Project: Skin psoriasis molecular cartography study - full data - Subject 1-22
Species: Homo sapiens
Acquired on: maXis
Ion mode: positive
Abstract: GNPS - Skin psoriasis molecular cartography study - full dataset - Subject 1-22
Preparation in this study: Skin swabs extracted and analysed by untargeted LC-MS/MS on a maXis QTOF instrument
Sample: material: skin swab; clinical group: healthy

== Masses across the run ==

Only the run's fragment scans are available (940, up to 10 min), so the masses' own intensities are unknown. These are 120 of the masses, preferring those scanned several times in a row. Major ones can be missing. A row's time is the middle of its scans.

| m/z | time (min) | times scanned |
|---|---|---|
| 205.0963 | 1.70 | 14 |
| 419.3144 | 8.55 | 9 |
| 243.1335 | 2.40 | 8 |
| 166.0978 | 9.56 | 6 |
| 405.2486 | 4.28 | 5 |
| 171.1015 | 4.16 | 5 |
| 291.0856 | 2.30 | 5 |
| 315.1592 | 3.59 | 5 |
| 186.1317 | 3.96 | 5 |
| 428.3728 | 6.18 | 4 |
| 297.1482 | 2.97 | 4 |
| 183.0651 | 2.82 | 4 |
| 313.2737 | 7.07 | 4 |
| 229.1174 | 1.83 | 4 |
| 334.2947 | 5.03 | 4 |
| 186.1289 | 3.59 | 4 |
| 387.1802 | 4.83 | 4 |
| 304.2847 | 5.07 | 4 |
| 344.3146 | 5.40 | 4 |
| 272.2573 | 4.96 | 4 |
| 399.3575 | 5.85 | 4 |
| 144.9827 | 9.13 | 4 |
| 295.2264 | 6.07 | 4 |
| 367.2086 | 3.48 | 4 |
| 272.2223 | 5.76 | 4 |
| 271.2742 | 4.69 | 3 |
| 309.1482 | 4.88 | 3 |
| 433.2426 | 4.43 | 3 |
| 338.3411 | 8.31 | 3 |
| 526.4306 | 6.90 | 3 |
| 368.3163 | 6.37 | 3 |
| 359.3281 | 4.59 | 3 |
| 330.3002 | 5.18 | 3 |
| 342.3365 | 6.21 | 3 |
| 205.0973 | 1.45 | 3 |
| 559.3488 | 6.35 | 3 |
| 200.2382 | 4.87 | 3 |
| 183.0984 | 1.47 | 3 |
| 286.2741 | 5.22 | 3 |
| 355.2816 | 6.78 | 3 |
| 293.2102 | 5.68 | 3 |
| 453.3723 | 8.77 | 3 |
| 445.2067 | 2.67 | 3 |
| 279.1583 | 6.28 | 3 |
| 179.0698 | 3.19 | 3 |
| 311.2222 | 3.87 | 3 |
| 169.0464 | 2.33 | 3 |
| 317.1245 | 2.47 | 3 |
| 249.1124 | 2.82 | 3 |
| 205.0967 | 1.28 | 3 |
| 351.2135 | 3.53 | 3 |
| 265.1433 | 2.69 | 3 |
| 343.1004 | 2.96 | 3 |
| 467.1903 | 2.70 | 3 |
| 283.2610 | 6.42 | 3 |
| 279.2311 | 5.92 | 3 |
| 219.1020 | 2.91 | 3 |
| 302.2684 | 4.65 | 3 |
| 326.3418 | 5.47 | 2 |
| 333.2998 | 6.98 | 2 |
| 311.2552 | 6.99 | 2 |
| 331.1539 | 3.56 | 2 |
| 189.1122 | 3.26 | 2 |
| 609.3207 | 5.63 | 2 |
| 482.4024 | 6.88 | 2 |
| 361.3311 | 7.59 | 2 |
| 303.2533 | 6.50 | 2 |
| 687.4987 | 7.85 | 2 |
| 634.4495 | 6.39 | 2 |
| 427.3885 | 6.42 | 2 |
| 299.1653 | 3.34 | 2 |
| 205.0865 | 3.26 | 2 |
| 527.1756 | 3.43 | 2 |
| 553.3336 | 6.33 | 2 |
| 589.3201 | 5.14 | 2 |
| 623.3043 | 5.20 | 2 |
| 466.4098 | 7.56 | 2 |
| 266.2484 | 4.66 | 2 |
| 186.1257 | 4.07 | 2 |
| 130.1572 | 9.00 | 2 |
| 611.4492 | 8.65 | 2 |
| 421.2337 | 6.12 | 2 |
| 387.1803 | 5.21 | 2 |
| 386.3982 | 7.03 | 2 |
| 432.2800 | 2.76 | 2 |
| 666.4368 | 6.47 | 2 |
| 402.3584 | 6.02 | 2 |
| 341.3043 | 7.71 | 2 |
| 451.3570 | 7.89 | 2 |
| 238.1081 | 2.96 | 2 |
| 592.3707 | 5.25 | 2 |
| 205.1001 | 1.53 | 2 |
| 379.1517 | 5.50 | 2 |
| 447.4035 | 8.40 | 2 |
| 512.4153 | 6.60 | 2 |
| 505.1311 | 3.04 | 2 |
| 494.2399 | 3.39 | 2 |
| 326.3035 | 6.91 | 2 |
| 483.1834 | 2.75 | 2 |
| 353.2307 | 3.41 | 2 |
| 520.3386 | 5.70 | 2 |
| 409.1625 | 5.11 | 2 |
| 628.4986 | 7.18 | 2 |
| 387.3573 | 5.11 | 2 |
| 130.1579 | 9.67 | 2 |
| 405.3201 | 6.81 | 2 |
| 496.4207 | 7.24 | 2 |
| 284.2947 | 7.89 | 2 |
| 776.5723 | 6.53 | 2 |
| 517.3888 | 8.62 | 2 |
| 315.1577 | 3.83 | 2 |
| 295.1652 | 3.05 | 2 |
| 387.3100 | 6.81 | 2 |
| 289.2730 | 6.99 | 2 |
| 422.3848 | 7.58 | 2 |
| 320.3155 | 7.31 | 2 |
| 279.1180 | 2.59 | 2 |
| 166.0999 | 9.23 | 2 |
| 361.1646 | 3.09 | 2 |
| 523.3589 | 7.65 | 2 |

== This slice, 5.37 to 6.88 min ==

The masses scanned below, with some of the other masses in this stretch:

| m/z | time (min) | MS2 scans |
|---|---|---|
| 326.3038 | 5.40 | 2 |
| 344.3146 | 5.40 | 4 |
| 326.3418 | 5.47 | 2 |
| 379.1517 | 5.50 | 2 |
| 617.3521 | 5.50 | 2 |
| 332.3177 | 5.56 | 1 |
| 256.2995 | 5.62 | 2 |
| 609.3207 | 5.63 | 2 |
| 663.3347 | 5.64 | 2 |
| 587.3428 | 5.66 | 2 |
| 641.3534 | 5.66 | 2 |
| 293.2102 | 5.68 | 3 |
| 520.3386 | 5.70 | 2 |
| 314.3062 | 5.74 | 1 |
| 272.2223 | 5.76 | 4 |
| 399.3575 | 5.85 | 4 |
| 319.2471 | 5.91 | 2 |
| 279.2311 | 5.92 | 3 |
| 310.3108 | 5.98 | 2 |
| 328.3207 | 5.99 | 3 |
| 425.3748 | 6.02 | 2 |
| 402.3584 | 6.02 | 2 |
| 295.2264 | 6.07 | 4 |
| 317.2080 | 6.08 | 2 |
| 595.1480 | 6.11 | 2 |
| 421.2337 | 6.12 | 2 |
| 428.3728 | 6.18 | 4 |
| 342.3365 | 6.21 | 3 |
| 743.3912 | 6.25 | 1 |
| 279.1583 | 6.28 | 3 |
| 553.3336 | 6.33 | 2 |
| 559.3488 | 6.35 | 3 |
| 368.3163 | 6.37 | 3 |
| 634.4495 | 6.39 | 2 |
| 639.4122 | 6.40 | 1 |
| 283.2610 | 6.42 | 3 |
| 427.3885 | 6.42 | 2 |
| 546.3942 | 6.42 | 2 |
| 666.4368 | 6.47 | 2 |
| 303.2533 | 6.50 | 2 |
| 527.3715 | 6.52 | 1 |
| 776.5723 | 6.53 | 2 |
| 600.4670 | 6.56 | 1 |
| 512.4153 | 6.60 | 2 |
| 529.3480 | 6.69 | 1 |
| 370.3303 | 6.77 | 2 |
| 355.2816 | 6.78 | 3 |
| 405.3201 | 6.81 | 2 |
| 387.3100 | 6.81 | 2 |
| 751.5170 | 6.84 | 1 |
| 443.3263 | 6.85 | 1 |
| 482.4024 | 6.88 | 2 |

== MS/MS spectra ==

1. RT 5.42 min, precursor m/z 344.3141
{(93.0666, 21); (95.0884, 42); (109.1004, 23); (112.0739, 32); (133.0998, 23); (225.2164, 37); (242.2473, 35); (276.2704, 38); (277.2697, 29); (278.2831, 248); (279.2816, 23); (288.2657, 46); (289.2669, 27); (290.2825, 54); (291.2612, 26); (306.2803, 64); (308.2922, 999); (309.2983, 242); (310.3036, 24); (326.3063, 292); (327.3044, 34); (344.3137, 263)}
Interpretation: Likely formula C20H41NO3 ([M+H]+, ion C20H42NO3+). Confidence 0.96.

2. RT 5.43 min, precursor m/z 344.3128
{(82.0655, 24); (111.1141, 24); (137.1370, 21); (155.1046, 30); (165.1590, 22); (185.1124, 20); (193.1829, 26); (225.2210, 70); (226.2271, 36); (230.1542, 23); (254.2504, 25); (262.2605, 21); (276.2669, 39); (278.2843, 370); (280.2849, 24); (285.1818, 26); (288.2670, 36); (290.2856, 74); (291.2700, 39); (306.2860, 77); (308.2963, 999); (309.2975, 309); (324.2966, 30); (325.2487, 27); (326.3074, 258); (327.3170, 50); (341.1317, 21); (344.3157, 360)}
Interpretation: Likely formula C20H41NO3 ([M+H]+, ion C20H42NO3+). Confidence 0.94.

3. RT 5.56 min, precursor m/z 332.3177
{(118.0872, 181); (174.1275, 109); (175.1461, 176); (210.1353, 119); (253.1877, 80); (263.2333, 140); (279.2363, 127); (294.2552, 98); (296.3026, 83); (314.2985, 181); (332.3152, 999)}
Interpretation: Best ion formula, uncertain: C19H42NO3+. This scan alone may not settle the call.

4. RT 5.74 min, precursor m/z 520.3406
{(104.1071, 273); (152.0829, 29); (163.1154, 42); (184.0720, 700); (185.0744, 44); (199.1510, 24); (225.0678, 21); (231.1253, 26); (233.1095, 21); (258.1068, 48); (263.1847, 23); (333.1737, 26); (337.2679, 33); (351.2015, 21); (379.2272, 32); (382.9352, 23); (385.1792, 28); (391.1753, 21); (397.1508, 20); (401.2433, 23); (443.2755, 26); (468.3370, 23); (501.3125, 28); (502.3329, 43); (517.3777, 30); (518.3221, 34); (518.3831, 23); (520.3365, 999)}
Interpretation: Lipid: LPC 18:2 (C26H50NO7P, [M+H]+).

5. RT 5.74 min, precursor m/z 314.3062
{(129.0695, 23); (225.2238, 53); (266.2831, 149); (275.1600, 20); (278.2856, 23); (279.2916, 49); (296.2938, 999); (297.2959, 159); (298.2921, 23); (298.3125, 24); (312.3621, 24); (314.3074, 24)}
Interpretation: Likely formula C19H39NO2 ([M+H]+, ion C19H40NO2+). Confidence 0.97.

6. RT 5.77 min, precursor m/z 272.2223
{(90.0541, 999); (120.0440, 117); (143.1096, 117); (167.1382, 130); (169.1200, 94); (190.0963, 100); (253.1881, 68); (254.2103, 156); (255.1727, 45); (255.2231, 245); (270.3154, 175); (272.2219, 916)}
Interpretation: Likely formula C15H29NO3 ([M+H]+, ion C15H30NO3+). Confidence 0.91. Likely class: Carboxylic acids and derivatives.
Candidates for C15H29NO3 [M+H]+, with the chance of each:
- N-Dodecanoyl-N-methylglycine, CCCCCCCCCCCC(=O)N(C)CC(=O)O (0.38)
- something else (0.62)

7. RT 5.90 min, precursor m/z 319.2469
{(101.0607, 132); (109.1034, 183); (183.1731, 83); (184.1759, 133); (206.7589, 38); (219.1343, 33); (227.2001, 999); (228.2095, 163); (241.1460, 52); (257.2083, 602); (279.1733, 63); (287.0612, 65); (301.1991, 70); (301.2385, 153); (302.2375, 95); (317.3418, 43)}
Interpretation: Likely formula C17H34O5 ([M+H]+, ion C17H35O5+). Confidence 0.92.
Candidates for C17H34O5 [M+H]+, with the chance of each:
- [2-hydroxy-3-(2-hydroxyethoxy)propyl] dodecanoate, CCCCCCCCCCCC(=O)OCC(O)COCCO (0.23)
- CCCCCCCCCCCC(=O)OCCOCC(O)CO (in silico) (0.04)
- something else (0.73)

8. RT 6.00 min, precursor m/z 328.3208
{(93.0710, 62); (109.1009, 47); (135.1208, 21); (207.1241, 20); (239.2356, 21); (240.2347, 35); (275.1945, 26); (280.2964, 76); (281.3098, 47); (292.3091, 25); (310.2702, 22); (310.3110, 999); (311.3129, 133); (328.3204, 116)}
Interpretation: Composition C20H42NO2+; not identified further. Confidence 0.99.
Candidates for C20H41NO2 [M+H]+, with the chance of each:
- N,N-Dimethylsphingosine, CCCCCCCCCCCCCC=CC(O)C(CO)N(C)C (0.15)
- NAE 18:0, CCCCCCCCCCCCCCCCCC(=O)NCCO (0.03)
- something else (0.82)

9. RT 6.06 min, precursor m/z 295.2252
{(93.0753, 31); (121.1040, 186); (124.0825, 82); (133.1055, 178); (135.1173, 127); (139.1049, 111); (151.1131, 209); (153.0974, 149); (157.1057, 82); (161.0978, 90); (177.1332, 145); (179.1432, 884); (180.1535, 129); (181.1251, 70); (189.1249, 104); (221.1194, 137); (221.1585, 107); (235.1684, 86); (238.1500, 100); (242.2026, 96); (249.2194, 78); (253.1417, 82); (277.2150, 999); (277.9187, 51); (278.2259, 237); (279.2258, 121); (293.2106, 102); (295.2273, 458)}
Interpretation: Likely formula C18H30O3 ([M+H]+, ion C18H31O3+). Confidence 0.95.

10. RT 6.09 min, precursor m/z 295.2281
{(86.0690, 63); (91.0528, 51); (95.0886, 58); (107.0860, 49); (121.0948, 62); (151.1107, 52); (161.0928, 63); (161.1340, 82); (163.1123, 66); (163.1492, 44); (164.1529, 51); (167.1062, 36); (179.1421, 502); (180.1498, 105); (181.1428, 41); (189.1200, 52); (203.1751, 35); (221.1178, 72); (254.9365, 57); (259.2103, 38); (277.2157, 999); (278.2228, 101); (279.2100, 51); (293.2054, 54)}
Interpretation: Composition C18H31O3+; not identified further. Confidence 0.98.

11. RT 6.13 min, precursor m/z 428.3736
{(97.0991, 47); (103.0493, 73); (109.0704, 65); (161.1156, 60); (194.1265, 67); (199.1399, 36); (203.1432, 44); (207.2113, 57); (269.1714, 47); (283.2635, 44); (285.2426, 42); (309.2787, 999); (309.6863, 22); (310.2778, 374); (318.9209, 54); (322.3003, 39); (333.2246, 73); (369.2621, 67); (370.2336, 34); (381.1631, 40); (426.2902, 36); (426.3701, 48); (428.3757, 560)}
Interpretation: Composition C25H50NO4+; not identified further. Confidence 0.91.

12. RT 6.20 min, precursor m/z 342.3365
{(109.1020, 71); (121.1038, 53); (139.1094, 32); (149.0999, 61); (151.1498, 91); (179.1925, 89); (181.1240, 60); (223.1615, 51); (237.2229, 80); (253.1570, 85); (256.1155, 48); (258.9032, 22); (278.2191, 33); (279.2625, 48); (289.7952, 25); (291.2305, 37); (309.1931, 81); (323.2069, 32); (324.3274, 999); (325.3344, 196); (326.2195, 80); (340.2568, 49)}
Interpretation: Composition C21H44NO2+; not identified further. Confidence 0.98.

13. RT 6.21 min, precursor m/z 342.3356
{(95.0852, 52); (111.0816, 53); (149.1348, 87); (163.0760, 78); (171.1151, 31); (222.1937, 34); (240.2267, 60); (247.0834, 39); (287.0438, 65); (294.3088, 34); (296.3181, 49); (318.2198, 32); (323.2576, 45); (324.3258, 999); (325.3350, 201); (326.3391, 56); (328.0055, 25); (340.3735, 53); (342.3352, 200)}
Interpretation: Composition C21H44NO2+; not identified further. Confidence 0.95.
Candidates for C21H43NO2 [M+H]+, with the chance of each:
- 12-hydroxy-N-propyloctadecanamide, CCCCCCC(O)CCCCCCCCCCC(=O)NCCC (0.10)
- something else (0.90)

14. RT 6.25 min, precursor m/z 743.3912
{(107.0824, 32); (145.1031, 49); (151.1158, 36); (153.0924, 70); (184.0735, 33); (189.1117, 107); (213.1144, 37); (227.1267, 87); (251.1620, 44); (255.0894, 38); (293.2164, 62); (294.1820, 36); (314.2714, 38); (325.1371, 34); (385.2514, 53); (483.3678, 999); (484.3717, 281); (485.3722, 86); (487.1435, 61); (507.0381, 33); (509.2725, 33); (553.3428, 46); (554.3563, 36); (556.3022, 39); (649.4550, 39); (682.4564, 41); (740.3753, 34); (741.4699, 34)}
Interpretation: Probably PI 25:1;O2, C34H63O15P, as [M+H]+. This scan alone may not settle the call. Confidence 0.72.

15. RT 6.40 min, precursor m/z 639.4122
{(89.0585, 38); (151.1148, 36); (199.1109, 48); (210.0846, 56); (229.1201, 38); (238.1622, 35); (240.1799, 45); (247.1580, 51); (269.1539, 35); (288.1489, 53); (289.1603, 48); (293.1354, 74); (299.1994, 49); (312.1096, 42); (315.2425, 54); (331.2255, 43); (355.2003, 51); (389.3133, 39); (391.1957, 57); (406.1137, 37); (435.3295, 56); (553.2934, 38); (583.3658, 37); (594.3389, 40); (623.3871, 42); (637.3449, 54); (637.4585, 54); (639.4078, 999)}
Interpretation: Best ion formula, uncertain: C33H60NaO10+. This ion alone may not settle the call.

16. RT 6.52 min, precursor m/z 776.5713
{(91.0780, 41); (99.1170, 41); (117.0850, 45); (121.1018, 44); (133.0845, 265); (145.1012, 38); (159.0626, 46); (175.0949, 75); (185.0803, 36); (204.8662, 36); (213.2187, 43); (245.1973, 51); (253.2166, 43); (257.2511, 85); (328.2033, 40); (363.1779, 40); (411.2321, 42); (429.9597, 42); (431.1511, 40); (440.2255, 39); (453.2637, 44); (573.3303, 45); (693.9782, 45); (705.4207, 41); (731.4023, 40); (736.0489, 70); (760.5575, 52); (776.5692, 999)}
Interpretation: Fragments with one fitting formula: 145.1012 C11H13+, 121.1018 C9H13+, 99.1170 C7H15+. No confident formula. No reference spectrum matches.

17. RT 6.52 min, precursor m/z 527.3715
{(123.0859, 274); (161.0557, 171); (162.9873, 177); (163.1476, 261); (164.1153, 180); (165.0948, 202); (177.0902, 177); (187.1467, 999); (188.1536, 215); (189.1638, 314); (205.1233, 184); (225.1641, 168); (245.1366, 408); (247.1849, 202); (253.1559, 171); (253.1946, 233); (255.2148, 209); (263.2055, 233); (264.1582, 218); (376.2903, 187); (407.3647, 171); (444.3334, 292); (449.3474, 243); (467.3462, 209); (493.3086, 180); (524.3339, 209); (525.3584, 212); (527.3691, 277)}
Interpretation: Fragments with one fitting formula: 163.1476 C12H19+. No confident formula. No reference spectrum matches.

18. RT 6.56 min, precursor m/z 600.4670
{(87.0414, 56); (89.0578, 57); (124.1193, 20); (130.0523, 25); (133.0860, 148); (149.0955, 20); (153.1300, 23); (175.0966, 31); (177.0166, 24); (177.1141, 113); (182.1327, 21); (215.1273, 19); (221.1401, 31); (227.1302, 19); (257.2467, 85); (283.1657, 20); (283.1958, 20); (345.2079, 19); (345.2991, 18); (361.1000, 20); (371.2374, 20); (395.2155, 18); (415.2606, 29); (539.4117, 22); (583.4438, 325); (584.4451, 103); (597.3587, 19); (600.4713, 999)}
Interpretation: Composition C30H66NO10+; not identified further. Confidence 1.00.

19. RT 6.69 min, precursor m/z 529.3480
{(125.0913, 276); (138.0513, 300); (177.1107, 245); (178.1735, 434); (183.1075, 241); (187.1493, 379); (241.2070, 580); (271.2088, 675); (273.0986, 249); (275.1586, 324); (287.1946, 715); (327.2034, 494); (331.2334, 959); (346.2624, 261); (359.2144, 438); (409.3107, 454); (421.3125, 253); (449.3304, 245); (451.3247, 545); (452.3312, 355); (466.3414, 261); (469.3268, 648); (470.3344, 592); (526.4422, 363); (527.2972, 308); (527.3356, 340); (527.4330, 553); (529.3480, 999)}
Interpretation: Mass differences fit C2H4O2 to 469.3268. Best ion formula, uncertain: C32H49O6+. This scan alone may not settle the call. Some main peaks are unassigned, so the spectrum may be mixed.

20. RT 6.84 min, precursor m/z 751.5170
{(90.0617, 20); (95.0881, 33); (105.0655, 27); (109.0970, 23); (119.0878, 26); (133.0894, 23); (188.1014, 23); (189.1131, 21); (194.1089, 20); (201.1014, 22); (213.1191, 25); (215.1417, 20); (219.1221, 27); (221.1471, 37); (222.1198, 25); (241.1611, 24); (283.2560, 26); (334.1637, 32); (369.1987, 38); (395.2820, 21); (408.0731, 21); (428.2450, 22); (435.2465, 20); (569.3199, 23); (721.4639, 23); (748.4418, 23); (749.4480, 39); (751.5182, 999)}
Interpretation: Best ion formula, uncertain: C37H76NaO13+. This ion alone may not settle the call.

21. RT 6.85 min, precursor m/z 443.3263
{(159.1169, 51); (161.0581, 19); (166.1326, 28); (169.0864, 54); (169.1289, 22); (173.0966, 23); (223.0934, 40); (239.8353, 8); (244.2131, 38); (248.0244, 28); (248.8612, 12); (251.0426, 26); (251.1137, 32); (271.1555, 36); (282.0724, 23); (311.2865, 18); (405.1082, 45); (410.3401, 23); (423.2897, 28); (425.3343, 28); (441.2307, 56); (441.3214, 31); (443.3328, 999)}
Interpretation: Mass differences fit C5H8O4 to 311.2865. Fragments with one fitting formula: 159.1169 C12H15+. No confident formula. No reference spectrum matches.

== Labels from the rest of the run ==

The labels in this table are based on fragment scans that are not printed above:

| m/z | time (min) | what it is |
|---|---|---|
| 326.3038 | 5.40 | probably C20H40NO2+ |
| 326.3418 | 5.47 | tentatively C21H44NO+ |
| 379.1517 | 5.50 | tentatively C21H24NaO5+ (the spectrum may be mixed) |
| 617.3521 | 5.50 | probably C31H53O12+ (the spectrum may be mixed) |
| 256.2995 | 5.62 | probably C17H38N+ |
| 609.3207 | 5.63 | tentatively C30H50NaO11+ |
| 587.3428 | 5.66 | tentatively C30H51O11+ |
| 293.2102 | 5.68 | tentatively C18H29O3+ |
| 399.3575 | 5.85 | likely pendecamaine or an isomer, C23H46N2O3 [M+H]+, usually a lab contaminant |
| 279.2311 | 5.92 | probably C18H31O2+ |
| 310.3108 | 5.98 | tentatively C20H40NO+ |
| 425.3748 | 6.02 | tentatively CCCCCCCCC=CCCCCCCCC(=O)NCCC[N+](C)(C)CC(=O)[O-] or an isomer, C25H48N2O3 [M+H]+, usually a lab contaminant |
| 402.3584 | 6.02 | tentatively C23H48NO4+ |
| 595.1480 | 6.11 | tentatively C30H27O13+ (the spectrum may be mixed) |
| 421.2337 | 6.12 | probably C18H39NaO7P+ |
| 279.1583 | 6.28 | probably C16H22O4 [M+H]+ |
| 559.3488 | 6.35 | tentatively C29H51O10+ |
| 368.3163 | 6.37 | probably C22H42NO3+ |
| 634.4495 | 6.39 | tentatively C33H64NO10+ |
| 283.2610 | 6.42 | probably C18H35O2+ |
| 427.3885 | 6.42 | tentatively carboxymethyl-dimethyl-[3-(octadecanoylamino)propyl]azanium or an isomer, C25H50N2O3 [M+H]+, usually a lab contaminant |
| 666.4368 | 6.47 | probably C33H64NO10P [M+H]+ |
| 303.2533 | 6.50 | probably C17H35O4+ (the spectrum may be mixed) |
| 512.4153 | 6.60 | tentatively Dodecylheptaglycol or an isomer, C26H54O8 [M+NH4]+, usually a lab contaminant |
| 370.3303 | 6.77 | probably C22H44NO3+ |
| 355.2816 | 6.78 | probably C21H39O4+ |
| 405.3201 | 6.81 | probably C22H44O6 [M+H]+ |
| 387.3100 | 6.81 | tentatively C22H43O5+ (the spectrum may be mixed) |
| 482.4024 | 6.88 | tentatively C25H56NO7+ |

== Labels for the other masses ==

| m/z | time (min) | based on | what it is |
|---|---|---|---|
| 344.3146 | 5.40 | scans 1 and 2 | probably C20H41NO3 [M+H]+ |
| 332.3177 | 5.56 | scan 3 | tentatively C19H42NO3+ |
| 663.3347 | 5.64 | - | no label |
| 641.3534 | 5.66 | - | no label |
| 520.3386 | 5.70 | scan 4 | LPC 18:2, C26H50NO7P [M+H]+ |
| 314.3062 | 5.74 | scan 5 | probably C19H39NO2 [M+H]+ |
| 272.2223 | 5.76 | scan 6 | probably C15H29NO3 [M+H]+ |
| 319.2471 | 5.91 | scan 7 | probably C17H34O5 [M+H]+ |
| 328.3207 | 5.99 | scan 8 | C20H42NO2+ |
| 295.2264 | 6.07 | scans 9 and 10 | probably C18H30O3 [M+H]+ |
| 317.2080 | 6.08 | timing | probably [M+Na]+ of the molecule that gives 295.2264 (C18H30O3) |
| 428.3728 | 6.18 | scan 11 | C25H50NO4+ |
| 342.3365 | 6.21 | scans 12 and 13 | C21H44NO2+ |
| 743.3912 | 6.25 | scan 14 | likely PI 25:1;O2, C34H63O15P [M+H]+ |
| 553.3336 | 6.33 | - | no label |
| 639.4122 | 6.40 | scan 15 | tentatively C33H60NaO10+ |
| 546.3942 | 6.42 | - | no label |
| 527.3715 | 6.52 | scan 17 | no label |
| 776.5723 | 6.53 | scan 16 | no label |
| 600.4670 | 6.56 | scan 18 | C30H66NO10+, in a PEG-type series, so probably a contaminant |
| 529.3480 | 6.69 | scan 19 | tentatively C32H49O6+ (the spectrum may be mixed) |
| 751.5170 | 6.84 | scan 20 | tentatively C37H76NaO13+ |
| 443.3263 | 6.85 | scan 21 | no label |

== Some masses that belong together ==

- At 6.07 min, 2 masses probably come from one molecule, C18H30O3: 295.2264 [M+H]+ and 317.2080 [M+Na]+.